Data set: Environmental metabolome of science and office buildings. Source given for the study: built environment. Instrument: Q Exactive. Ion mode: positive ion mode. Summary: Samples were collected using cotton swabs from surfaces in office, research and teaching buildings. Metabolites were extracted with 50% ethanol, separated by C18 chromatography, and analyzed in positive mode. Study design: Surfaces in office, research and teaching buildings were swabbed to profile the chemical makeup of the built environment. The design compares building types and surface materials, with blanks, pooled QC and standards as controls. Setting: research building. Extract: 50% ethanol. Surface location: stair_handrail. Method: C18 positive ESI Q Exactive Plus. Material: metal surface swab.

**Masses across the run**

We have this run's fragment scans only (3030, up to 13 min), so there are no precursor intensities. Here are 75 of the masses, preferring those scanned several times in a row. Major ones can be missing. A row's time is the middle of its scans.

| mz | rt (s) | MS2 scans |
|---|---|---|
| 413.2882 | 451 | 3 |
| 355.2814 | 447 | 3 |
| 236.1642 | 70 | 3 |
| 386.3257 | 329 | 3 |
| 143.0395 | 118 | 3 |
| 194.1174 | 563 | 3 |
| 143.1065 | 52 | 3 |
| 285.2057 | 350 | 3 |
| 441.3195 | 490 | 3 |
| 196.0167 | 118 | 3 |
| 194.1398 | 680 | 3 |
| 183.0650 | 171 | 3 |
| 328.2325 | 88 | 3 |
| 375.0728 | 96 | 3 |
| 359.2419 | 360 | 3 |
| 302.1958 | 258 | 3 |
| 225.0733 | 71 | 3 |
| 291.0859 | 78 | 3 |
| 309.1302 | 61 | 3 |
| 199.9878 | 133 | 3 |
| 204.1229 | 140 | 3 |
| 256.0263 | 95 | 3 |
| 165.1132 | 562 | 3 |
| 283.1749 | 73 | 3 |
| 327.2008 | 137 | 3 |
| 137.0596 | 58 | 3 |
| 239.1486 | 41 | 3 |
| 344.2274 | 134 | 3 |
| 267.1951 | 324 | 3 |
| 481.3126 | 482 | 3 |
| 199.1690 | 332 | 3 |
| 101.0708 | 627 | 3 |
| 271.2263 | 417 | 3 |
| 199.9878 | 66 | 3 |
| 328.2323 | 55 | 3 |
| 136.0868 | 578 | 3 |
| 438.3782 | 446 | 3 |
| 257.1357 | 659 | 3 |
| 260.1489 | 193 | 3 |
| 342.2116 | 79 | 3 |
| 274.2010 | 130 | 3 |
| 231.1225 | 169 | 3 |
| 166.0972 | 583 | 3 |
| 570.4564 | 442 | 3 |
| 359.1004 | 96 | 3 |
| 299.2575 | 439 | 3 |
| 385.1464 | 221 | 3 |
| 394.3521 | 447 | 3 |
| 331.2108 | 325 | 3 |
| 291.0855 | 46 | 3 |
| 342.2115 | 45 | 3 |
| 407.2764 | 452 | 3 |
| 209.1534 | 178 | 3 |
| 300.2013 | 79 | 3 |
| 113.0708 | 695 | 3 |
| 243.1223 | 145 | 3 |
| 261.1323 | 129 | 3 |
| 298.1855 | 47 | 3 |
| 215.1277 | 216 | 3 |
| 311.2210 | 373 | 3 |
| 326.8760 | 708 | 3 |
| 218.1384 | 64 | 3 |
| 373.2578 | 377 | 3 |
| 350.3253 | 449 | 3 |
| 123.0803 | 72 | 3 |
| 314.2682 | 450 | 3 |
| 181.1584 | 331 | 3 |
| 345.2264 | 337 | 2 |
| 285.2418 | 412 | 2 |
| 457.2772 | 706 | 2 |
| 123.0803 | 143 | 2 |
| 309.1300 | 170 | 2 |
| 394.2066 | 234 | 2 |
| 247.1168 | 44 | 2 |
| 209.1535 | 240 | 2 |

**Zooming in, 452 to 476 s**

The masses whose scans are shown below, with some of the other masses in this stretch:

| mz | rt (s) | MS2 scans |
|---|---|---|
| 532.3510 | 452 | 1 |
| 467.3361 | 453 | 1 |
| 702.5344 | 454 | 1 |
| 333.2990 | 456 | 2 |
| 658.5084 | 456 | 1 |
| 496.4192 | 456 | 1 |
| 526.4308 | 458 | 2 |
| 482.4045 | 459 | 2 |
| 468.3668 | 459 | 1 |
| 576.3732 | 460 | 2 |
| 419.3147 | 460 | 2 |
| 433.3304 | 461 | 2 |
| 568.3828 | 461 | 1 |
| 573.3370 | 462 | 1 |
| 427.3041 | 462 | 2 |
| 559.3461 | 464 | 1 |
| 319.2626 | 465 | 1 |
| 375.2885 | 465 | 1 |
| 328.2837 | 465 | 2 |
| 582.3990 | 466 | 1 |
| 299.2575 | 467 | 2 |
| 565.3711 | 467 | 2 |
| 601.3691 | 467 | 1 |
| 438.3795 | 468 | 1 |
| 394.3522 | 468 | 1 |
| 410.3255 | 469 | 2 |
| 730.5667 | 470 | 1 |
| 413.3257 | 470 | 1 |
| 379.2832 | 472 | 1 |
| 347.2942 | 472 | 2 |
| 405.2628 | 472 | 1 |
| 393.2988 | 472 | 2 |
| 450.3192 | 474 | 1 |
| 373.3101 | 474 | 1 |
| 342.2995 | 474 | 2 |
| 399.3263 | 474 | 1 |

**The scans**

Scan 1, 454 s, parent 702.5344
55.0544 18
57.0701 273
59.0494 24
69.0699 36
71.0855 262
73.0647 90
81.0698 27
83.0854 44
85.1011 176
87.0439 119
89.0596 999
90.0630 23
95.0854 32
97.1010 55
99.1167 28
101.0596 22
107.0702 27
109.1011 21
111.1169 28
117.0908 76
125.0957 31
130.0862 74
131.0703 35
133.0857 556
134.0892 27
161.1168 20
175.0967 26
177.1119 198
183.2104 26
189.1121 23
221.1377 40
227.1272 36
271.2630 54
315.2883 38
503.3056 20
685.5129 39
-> C35H76NO12+; most likely C35H72O12 as [M+NH4]+. No structure assigned. Confidence 0.95.
Peak formulas, by exact mass: 271.2630 = C17H35O2+ | 221.1377 = C10H21O5+ | 177.1119 = C8H17O4+ | 133.0857 = C6H13O3+ | 117.0908 = C6H13O2+ | 97.1010 = C7H13+ | 89.0596 = C4H9O2+ | 87.0439 = C4H7O2+ | 85.1011 = C6H13+ | 83.0854 = C6H11+ | 73.0647 = C4H9O+ | 71.0855 = C5H11+ | 57.0701 = C4H9+

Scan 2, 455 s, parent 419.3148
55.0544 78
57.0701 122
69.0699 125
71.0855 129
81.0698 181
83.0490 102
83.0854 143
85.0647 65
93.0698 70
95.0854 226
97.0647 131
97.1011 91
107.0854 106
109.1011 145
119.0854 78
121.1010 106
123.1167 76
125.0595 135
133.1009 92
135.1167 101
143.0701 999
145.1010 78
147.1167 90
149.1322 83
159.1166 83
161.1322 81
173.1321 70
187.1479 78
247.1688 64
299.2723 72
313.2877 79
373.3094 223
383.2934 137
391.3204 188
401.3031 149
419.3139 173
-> The ion is C26H43O4+. Confidence 0.93.
Peak formulas, by exact mass: 419.3139 = C26H43O4+ precursor | 401.3031 = C26H41O3+ | 391.3204 = C25H43O3+ | 383.2934 = C26H39O2+ | 373.3094 = C25H41O2+ | 313.2877 = C23H37+ | 299.2723 = C22H35+ | 247.1688 = C16H23O2+ | 187.1479 = C14H19+ | 173.1321 = C13H17+ | 161.1322 = C12H17+ | 159.1166 = C12H15+ | 149.1322 = C11H17+ | 147.1167 = C11H15+ | 145.1010 = C11H13+ | 143.0701 = C7H11O3+ | 135.1167 = C10H15+ | 133.1009 = C10H13+ | 125.0595 = C7H9O2+ | 123.1167 = C9H15+ | 121.1010 = C9H13+ | 119.0854 = C9H11+ | 109.1011 = C8H13+ | 107.0854 = C8H11+ | 97.1011 = C7H13+ | 97.0647 = C6H9O+ | 95.0854 = C7H11+ | 93.0698 = C7H9+ | 85.0647 = C5H9O+ | 83.0854 = C6H11+ | 83.0490 = C5H7O+ | 81.0698 = C6H9+ | 71.0855 = C5H11+ | 69.0699 = C5H9+ | 57.0701 = C4H9+ | 55.0544 = C4H7+

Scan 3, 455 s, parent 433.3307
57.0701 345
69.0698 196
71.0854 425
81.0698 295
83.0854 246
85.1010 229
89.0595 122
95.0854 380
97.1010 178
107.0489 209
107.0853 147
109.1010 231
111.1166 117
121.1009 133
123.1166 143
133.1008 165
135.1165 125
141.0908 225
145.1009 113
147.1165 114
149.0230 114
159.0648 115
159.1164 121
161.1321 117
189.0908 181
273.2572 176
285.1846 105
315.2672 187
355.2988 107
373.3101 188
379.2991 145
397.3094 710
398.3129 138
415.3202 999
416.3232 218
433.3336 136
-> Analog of cholestan-6-oxo-3,5-diol (LMST01010126) (CC(C)CCCC(C)C1CCC2C3CC(=O)C4(O)CC(O)CCC4(C)C3CCC12C); mass difference +13.9793, +O -H2. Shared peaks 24, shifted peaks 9. Likely C27H44O4, observed as [M+H]+. The formula is firmer than the structure.
Peak formulas, by exact mass: 433.3336 = C27H45O4+ precursor | 415.3202 = C27H43O3+ | 397.3094 = C27H41O2+ | 379.2991 = C27H39O+ | 355.2988 = C25H39O+ | 189.0908 = C12H13O2+ | 161.1321 = C12H17+ | 159.1164 = C12H15+ | 147.1165 = C11H15+ | 145.1009 = C11H13+ | 135.1165 = C10H15+ | 133.1008 = C10H13+ | 123.1166 = C9H15+ | 121.1009 = C9H13+ | 111.1166 = C8H15+ | 109.1010 = C8H13+ | 107.0853 = C8H11+ | 107.0489 = C7H7O+ | 97.1010 = C7H13+ | 95.0854 = C7H11+ | 85.1010 = C6H13+ | 83.0854 = C6H11+ | 81.0698 = C6H9+ | 71.0854 = C5H11+ | 69.0698 = C5H9+ | 57.0701 = C4H9+

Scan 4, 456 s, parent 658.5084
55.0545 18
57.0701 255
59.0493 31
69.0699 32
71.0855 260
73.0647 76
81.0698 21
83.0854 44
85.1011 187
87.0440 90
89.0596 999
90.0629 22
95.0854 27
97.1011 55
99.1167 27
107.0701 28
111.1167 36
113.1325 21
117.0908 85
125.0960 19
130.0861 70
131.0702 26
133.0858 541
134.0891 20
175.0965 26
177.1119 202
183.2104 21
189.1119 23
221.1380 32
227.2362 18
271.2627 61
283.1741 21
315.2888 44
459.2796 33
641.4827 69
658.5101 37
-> The ion is C33H72NO11+. Confidence 1.00. Likely class: Organooxygen compounds.
Peak formulas, by exact mass: 658.5101 = C33H72NO11+ precursor | 641.4827 = C33H69O11+ | 315.2888 = C19H39O3+ | 271.2627 = C17H35O2+ | 177.1119 = C8H17O4+ | 133.0858 = C6H13O3+ | 117.0908 = C6H13O2+ | 97.1011 = C7H13+ | 89.0596 = C4H9O2+ | 87.0440 = C4H7O2+ | 85.1011 = C6H13+ | 83.0854 = C6H11+ | 73.0647 = C4H9O+ | 71.0855 = C5H11+ | 57.0701 = C4H9+

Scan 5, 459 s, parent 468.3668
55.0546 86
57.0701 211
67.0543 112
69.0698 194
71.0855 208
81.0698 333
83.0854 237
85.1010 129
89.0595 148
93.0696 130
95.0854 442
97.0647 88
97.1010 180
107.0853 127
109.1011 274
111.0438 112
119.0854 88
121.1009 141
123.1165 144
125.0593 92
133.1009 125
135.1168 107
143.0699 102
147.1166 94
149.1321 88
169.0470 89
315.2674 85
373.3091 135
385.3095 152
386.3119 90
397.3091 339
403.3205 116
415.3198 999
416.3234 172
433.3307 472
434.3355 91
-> C27H50NO5+; most likely C27H46O5 as [M+NH4]+. No structure assigned. Confidence 0.97.
Peak formulas, by exact mass: 433.3307 = C27H45O4+ | 415.3198 = C27H43O3+ | 403.3205 = C26H43O3+ | 397.3091 = C27H41O2+ | 385.3095 = C26H41O2+ | 373.3091 = C25H41O2+ | 149.1321 = C11H17+ | 147.1166 = C11H15+ | 143.0699 = C7H11O3+ | 135.1168 = C10H15+ | 133.1009 = C10H13+ | 125.0593 = C7H9O2+ | 123.1165 = C9H15+ | 121.1009 = C9H13+ | 119.0854 = C9H11+ | 111.0438 = C6H7O2+ | 109.1011 = C8H13+ | 107.0853 = C8H11+ | 97.1010 = C7H13+ | 97.0647 = C6H9O+ | 95.0854 = C7H11+ | 93.0696 = C7H9+ | 85.1010 = C6H13+ | 83.0854 = C6H11+ | 81.0698 = C6H9+ | 71.0855 = C5H11+ | 69.0698 = C5H9+ | 67.0543 = C5H7+ | 57.0701 = C4H9+ | 55.0546 = C4H7+

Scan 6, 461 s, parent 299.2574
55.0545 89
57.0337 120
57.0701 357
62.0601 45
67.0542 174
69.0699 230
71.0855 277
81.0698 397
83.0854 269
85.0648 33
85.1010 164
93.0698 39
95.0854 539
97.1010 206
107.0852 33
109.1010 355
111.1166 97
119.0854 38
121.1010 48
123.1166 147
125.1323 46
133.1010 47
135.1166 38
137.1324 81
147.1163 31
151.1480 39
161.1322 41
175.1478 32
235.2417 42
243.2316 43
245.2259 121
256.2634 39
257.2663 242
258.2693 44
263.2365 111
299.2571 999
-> The ion is C18H35O3+. Confidence 1.00. Likely class: Glycerolipids.
Peak formulas, by exact mass: 299.2571 = C18H35O3+ precursor | 263.2365 = C18H31O+ | 245.2259 = C18H29+ | 243.2316 = C15H31O2+ | 235.2417 = C17H31+ | 161.1322 = C12H17+ | 151.1480 = C11H19+ | 147.1163 = C11H15+ | 137.1324 = C10H17+ | 135.1166 = C10H15+ | 133.1010 = C10H13+ | 125.1323 = C9H17+ | 123.1166 = C9H15+ | 121.1010 = C9H13+ | 119.0854 = C9H11+ | 111.1166 = C8H15+ | 109.1010 = C8H13+ | 107.0852 = C8H11+ | 97.1010 = C7H13+ | 95.0854 = C7H11+ | 93.0698 = C7H9+ | 85.1010 = C6H13+ | 85.0648 = C5H9O+ | 83.0854 = C6H11+ | 81.0698 = C6H9+ | 71.0855 = C5H11+ | 69.0699 = C5H9+ | 67.0542 = C5H7+ | 57.0701 = C4H9+ | 57.0337 = C3H5O+ | 55.0545 = C4H7+

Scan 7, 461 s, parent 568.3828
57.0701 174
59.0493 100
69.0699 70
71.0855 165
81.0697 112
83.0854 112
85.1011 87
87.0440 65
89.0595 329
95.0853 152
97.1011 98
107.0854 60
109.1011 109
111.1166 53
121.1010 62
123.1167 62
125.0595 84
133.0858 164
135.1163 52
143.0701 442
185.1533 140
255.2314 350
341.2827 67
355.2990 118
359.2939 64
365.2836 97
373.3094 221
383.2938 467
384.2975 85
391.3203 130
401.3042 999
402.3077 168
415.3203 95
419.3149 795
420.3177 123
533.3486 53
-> Best ion formula, uncertain: C31H54NO8+. Confidence 0.59.
Peak formulas, by exact mass: 533.3486 = C31H49O7+ | 419.3149 = C26H43O4+ | 415.3203 = C27H43O3+ | 401.3042 = C26H41O3+ | 391.3203 = C25H43O3+ | 373.3094 = C25H41O2+ | 359.2939 = C24H39O2+ | 355.2990 = C25H39O+ | 341.2827 = C24H37O+ | 255.2314 = C16H31O2+ | 185.1533 = C11H21O2+ | 143.0701 = C7H11O3+ | 135.1163 = C10H15+ | 125.0595 = C7H9O2+ | 123.1167 = C9H15+ | 121.1010 = C9H13+ | 111.1166 = C8H15+ | 109.1011 = C8H13+ | 107.0854 = C8H11+ | 97.1011 = C7H13+ | 95.0853 = C7H11+ | 87.0440 = C4H7O2+ | 85.1011 = C6H13+ | 83.0854 = C6H11+ | 81.0697 = C6H9+ | 71.0855 = C5H11+ | 69.0699 = C5H9+ | 59.0493 = C3H7O+ | 57.0701 = C4H9+

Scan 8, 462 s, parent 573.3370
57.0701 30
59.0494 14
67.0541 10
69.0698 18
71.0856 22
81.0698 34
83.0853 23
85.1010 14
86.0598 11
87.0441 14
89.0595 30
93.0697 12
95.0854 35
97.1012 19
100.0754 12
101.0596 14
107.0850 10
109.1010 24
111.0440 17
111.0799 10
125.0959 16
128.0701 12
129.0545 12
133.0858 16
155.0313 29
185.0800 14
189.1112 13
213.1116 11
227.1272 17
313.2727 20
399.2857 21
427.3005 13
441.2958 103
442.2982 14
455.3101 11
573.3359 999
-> Mass differences fit C5H8O4 to 441.2958. Formula candidates: C28H49N2O10+ 0.53. Assuming C28H49N2O10+: peaks explained: 455.3101 C24H43N2O6+, 441.2958 C23H41N2O6+, 427.3005 C19H43N2O8+, 399.2857 C21H39N2O5+, 313.2727 C19H37O3+, 227.1272 C12H19O4+, 213.1116 C11H17O4+, 189.1112 C9H17O4+, 185.0800 C9H13O4+, 133.0858 C6H13O3+, 129.0545 C6H9O3+, 128.0701 C6H10NO2+, 125.0959 C8H13O+, 111.0799 C7H11O+, 111.0440 C6H7O2+, 109.1010 C8H13+, 107.0850 C8H11+, 101.0596 C5H9O2+, 100.0754 C5H10NO+, 97.1012 C7H13+, 95.0854 C7H11+, 93.0697 C7H9+, 89.0595 C4H9O2+, 87.0441 C4H7O2+, 86.0598 C4H8NO+, 85.1010 C6H13+, 83.0853 C6H11+, 81.0698 C6H9+, 71.0856 C5H11+, 69.0698 C5H9+, 67.0541 C5H7+, 59.0494 C3H7O+, 57.0701 C4H9+. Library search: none.

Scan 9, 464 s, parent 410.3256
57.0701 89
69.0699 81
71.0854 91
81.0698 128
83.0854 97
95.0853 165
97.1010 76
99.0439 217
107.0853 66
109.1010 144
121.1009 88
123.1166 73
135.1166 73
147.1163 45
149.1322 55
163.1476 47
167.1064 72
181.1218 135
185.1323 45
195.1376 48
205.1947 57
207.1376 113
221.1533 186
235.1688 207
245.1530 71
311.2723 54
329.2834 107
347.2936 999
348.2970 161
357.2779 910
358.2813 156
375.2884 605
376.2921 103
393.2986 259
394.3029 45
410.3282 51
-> C24H44NO4+; most likely C24H40O4 as [M+NH4]+. No structure assigned. Confidence 0.98.
Peak formulas, by exact mass: 410.3282 = C24H44NO4+ precursor | 393.2986 = C24H41O4+ | 375.2884 = C24H39O3+ | 357.2779 = C24H37O2+ | 347.2936 = C23H39O2+ | 329.2834 = C23H37O+ | 311.2723 = C23H35+ | 235.1688 = C15H23O2+ | 221.1533 = C14H21O2+ | 207.1376 = C13H19O2+ | 205.1947 = C15H25+ | 195.1376 = C12H19O2+ | 185.1323 = C14H17+ | 181.1218 = C11H17O2+ | 167.1064 = C10H15O2+ | 163.1476 = C12H19+ | 149.1322 = C11H17+ | 147.1163 = C11H15+ | 135.1166 = C10H15+ | 123.1166 = C9H15+ | 121.1009 = C9H13+ | 109.1010 = C8H13+ | 107.0853 = C8H11+ | 99.0439 = C5H7O2+ | 97.1010 = C7H13+ | 95.0853 = C7H11+ | 83.0854 = C6H11+ | 81.0698 = C6H9+ | 71.0854 = C5H11+ | 69.0699 = C5H9+ | 57.0701 = C4H9+

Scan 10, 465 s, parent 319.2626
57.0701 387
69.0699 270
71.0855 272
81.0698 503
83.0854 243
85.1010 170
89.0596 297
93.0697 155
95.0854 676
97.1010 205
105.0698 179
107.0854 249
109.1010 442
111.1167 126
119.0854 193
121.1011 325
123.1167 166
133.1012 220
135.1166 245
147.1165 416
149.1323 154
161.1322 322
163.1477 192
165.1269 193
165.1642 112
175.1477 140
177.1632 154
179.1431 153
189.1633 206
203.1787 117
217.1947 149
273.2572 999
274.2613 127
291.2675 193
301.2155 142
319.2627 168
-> The ion is C21H35O2+. Confidence 1.00.
Peak formulas, by exact mass: 319.2627 = C21H35O2+ precursor | 291.2675 = C20H35O+ | 273.2572 = C20H33+ | 217.1947 = C16H25+ | 203.1787 = C15H23+ | 189.1633 = C14H21+ | 179.1431 = C12H19O+ | 177.1632 = C13H21+ | 175.1477 = C13H19+ | 165.1642 = C12H21+ | 165.1269 = C11H17O+ | 163.1477 = C12H19+ | 161.1322 = C12H17+ | 149.1323 = C11H17+ | 147.1165 = C11H15+ | 135.1166 = C10H15+ | 133.1012 = C10H13+ | 123.1167 = C9H15+ | 121.1011 = C9H13+ | 119.0854 = C9H11+ | 111.1167 = C8H15+ | 109.1010 = C8H13+ | 107.0854 = C8H11+ | 105.0698 = C8H9+ | 97.1010 = C7H13+ | 95.0854 = C7H11+ | 93.0697 = C7H9+ | 85.1010 = C6H13+ | 83.0854 = C6H11+ | 81.0698 = C6H9+ | 71.0855 = C5H11+ | 69.0699 = C5H9+ | 57.0701 = C4H9+

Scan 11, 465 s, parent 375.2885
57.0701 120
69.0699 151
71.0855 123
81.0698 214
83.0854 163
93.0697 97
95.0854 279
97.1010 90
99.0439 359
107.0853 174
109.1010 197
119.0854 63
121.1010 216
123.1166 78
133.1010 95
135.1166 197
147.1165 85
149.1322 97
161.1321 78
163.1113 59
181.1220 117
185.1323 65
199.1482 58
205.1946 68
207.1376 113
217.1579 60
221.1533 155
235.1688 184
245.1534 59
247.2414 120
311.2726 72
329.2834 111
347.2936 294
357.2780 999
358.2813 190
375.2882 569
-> Appears at about the same time as scan 9, and the two masses fit one molecule, C24H40O4, as [M+NH4]+ there and [M+H-H2O]+ here. That would make the ion C24H39O3+.
Peak formulas, by exact mass: 375.2882 = C24H39O3+ precursor | 357.2780 = C24H37O2+ | 347.2936 = C23H39O2+ | 329.2834 = C23H37O+ | 311.2726 = C23H35+ | 247.2414 = C18H31+ | 245.1534 = C16H21O2+ | 235.1688 = C15H23O2+ | 221.1533 = C14H21O2+ | 217.1579 = C15H21O+ | 207.1376 = C13H19O2+ | 205.1946 = C15H25+ | 199.1482 = C15H19+ | 185.1323 = C14H17+ | 181.1220 = C11H17O2+ | 163.1113 = C11H15O+ | 161.1321 = C12H17+ | 149.1322 = C11H17+ | 147.1165 = C11H15+ | 135.1166 = C10H15+ | 133.1010 = C10H13+ | 123.1166 = C9H15+ | 121.1010 = C9H13+ | 119.0854 = C9H11+ | 109.1010 = C8H13+ | 107.0853 = C8H11+ | 99.0439 = C5H7O2+ | 97.1010 = C7H13+ | 95.0854 = C7H11+ | 93.0697 = C7H9+ | 83.0854 = C6H11+ | 81.0698 = C6H9+ | 71.0855 = C5H11+ | 69.0699 = C5H9+ | 57.0701 = C4H9+

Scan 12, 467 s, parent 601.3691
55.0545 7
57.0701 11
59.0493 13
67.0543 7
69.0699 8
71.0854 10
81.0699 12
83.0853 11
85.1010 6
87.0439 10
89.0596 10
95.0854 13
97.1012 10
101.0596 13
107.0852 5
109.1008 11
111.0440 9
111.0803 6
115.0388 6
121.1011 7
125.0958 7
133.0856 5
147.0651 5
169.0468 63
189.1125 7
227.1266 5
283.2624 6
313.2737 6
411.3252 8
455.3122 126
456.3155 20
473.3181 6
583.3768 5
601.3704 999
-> C33H54NaO8+; most likely C33H54O8 as [M+Na]+. No structure assigned. Confidence 0.93.
Peak formulas, by exact mass: 601.3704 = C33H54NaO8+ precursor | 455.3122 = C27H44NaO4+ | 411.3252 = C28H43O2+ | 313.2737 = C19H37O3+ | 283.2624 = C18H35O2+ | 227.1266 = C12H19O4+ | 189.1125 = C9H17O4+ | 169.0468 = C6H10NaO4+ | 147.0651 = C6H11O4+ | 125.0958 = C8H13O+ | 121.1011 = C9H13+ | 115.0388 = C5H7O3+ | 111.0803 = C7H11O+ | 111.0440 = C6H7O2+ | 109.1008 = C8H13+ | 107.0852 = C8H11+ | 101.0596 = C5H9O2+ | 97.1012 = C7H13+ | 95.0854 = C7H11+ | 87.0439 = C4H7O2+ | 85.1010 = C6H13+ | 83.0853 = C6H11+ | 81.0699 = C6H9+ | 71.0854 = C5H11+ | 69.0699 = C5H9+ | 67.0543 = C5H7+ | 59.0493 = C3H7O+ | 57.0701 = C4H9+ | 55.0545 = C4H7+

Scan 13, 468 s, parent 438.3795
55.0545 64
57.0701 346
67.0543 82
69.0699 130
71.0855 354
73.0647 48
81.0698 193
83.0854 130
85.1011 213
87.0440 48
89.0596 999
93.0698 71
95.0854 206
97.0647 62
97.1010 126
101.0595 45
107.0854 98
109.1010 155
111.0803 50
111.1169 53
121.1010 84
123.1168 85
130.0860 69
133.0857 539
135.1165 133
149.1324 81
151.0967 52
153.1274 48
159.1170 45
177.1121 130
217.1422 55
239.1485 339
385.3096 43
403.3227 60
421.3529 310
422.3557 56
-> C23H52NO6+; most likely C23H48O6 as [M+NH4]+. No structure assigned. Confidence 0.97. Likely class: Organooxygen compounds.
Chance of each structure for C23H48O6 [M+NH4]+: 2-[2-[2-[2-(2-tridecoxyethoxy)ethoxy]ethoxy]ethoxy]ethanol, CCCCCCCCCCCCCOCCOCCOCCOCCOCCO 29% | something else 71%
Peak formulas, by exact mass: 421.3529 = C23H49O6+ | 239.1485 = C10H23O6+ | 217.1422 = C11H21O4+ | 159.1170 = C12H15+ | 153.1274 = C10H17O+ | 151.0967 = C6H15O4+ | 149.1324 = C11H17+ | 135.1165 = C10H15+ | 123.1168 = C9H15+ | 121.1010 = C9H13+ | 111.1169 = C8H15+ | 111.0803 = C7H11O+ | 109.1010 = C8H13+ | 107.0854 = C8H11+ | 101.0595 = C5H9O2+ | 97.1010 = C7H13+ | 97.0647 = C6H9O+ | 95.0854 = C7H11+ | 93.0698 = C7H9+ | 87.0440 = C4H7O2+ | 85.1011 = C6H13+ | 83.0854 = C6H11+ | 81.0698 = C6H9+ | 73.0647 = C4H9O+ | 71.0855 = C5H11+ | 69.0699 = C5H9+ | 67.0543 = C5H7+ | 57.0701 = C4H9+ | 55.0545 = C4H7+

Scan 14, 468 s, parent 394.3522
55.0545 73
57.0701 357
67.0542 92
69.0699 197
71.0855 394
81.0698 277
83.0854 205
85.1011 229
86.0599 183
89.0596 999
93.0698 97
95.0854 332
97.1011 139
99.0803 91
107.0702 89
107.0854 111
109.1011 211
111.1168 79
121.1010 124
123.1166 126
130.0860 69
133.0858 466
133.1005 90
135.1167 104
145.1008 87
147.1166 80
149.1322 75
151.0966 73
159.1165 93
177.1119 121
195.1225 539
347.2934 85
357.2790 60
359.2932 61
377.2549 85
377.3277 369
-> C21H48NO5+; most likely C21H44O5 as [M+NH4]+. No structure assigned. Confidence 0.90. Likely class: Organooxygen compounds.
Peak formulas, by exact mass: 195.1225 = C8H19O5+ | 159.1165 = C12H15+ | 151.0966 = C6H15O4+ | 149.1322 = C11H17+ | 147.1166 = C11H15+ | 145.1008 = C11H13+ | 135.1167 = C10H15+ | 133.1005 = C10H13+ | 123.1166 = C9H15+ | 121.1010 = C9H13+ | 111.1168 = C8H15+ | 109.1011 = C8H13+ | 107.0854 = C8H11+ | 107.0702 = C4H11O3+ | 99.0803 = C6H11O+ | 97.1011 = C7H13+ | 95.0854 = C7H11+ | 93.0698 = C7H9+ | 85.1011 = C6H13+ | 83.0854 = C6H11+ | 81.0698 = C6H9+ | 71.0855 = C5H11+ | 69.0699 = C5H9+ | 67.0542 = C5H7+ | 57.0701 = C4H9+ | 55.0545 = C4H7+

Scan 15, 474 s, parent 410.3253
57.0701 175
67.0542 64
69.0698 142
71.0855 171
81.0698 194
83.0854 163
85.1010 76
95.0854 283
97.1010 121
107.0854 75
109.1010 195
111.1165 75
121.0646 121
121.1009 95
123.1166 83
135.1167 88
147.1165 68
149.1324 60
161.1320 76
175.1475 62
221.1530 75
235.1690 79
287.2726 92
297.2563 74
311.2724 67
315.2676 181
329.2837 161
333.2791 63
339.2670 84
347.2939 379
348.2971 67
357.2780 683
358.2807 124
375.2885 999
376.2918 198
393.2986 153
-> C24H44NO4+; most likely C24H40O4 as [M+NH4]+. No structure assigned. Confidence 0.97.
Peak formulas, by exact mass: 393.2986 = C24H41O4+ | 375.2885 = C24H39O3+ | 357.2780 = C24H37O2+ | 347.2939 = C23H39O2+ | 339.2670 = C24H35O+ | 333.2791 = C22H37O2+ | 329.2837 = C23H37O+ | 315.2676 = C22H35O+ | 311.2724 = C23H35+ | 297.2563 = C22H33+ | 287.2726 = C21H35+ | 235.1690 = C15H23O2+ | 221.1530 = C14H21O2+ | 175.1475 = C13H19+ | 161.1320 = C12H17+ | 149.1324 = C11H17+ | 147.1165 = C11H15+ | 135.1167 = C10H15+ | 123.1166 = C9H15+ | 121.1009 = C9H13+ | 121.0646 = C8H9O+ | 111.1165 = C8H15+ | 109.1010 = C8H13+ | 107.0854 = C8H11+ | 97.1010 = C7H13+ | 95.0854 = C7H11+ | 85.1010 = C6H13+ | 83.0854 = C6H11+ | 81.0698 = C6H9+ | 71.0855 = C5H11+ | 69.0698 = C5H9+ | 67.0542 = C5H7+ | 57.0701 = C4H9+

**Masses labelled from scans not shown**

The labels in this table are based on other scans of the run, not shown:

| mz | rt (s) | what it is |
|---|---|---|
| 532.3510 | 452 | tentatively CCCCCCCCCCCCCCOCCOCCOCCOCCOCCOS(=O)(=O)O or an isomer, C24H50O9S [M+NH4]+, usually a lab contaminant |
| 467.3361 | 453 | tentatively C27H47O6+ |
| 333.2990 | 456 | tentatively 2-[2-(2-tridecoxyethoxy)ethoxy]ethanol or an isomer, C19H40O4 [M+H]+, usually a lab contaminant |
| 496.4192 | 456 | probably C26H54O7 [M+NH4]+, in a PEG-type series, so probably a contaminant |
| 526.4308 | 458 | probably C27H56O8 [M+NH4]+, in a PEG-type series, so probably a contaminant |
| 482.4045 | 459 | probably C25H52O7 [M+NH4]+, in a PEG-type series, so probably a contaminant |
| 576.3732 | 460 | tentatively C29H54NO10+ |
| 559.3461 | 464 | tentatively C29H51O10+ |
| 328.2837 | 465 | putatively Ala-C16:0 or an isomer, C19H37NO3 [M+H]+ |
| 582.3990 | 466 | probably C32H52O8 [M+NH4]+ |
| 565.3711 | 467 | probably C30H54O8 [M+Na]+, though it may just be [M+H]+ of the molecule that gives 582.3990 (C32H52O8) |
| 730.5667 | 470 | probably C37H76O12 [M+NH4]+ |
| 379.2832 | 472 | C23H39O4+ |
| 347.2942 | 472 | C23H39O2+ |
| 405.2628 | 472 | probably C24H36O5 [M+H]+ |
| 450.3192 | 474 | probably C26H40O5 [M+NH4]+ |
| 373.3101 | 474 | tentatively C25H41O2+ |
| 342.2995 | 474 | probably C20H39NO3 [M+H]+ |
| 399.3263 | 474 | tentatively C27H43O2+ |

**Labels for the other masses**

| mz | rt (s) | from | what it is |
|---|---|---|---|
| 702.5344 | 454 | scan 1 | probably C35H72O12 [M+NH4]+ |
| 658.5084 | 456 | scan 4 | C33H72NO11+ |
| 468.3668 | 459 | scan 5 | probably C27H46O5 [M+NH4]+ |
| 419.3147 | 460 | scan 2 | C26H43O4+ |
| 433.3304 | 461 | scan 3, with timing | probably [M+H-H2O]+ of the molecule that gives 468.3668 (C27H46O5) |
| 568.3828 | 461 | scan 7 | tentatively C31H54NO8+ |
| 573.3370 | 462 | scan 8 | unassigned |
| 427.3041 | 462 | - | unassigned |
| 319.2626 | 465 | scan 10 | C21H35O2+ |
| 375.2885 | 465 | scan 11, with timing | probably [M+H-H2O]+ of the molecule that gives 410.3255 (C24H40O4) |
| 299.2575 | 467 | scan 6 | C18H35O3+ |
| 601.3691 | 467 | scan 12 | probably C33H54O8 [M+Na]+ |
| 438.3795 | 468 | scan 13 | probably C23H48O6 [M+NH4]+, in a PEG-type series, so probably a contaminant |
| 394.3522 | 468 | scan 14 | probably C21H44O5 [M+NH4]+, in a PEG-type series, so probably a contaminant |
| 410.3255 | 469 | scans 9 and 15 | probably C24H40O4 [M+NH4]+ |
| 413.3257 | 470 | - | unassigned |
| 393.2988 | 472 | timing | probably [M+H]+ of the molecule that gives 410.3255 (C24H40O4) |

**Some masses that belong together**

- At 459 s, 2 masses probably come from one molecule, C27H46O5: 468.3668 [M+NH4]+ and 433.3304 [M+H-H2O]+.
- At 469 s, 3 masses probably come from one molecule, C24H40O4: 410.3255 [M+NH4]+, 393.2988 [M+H]+ and 375.2885 [M+H-H2O]+.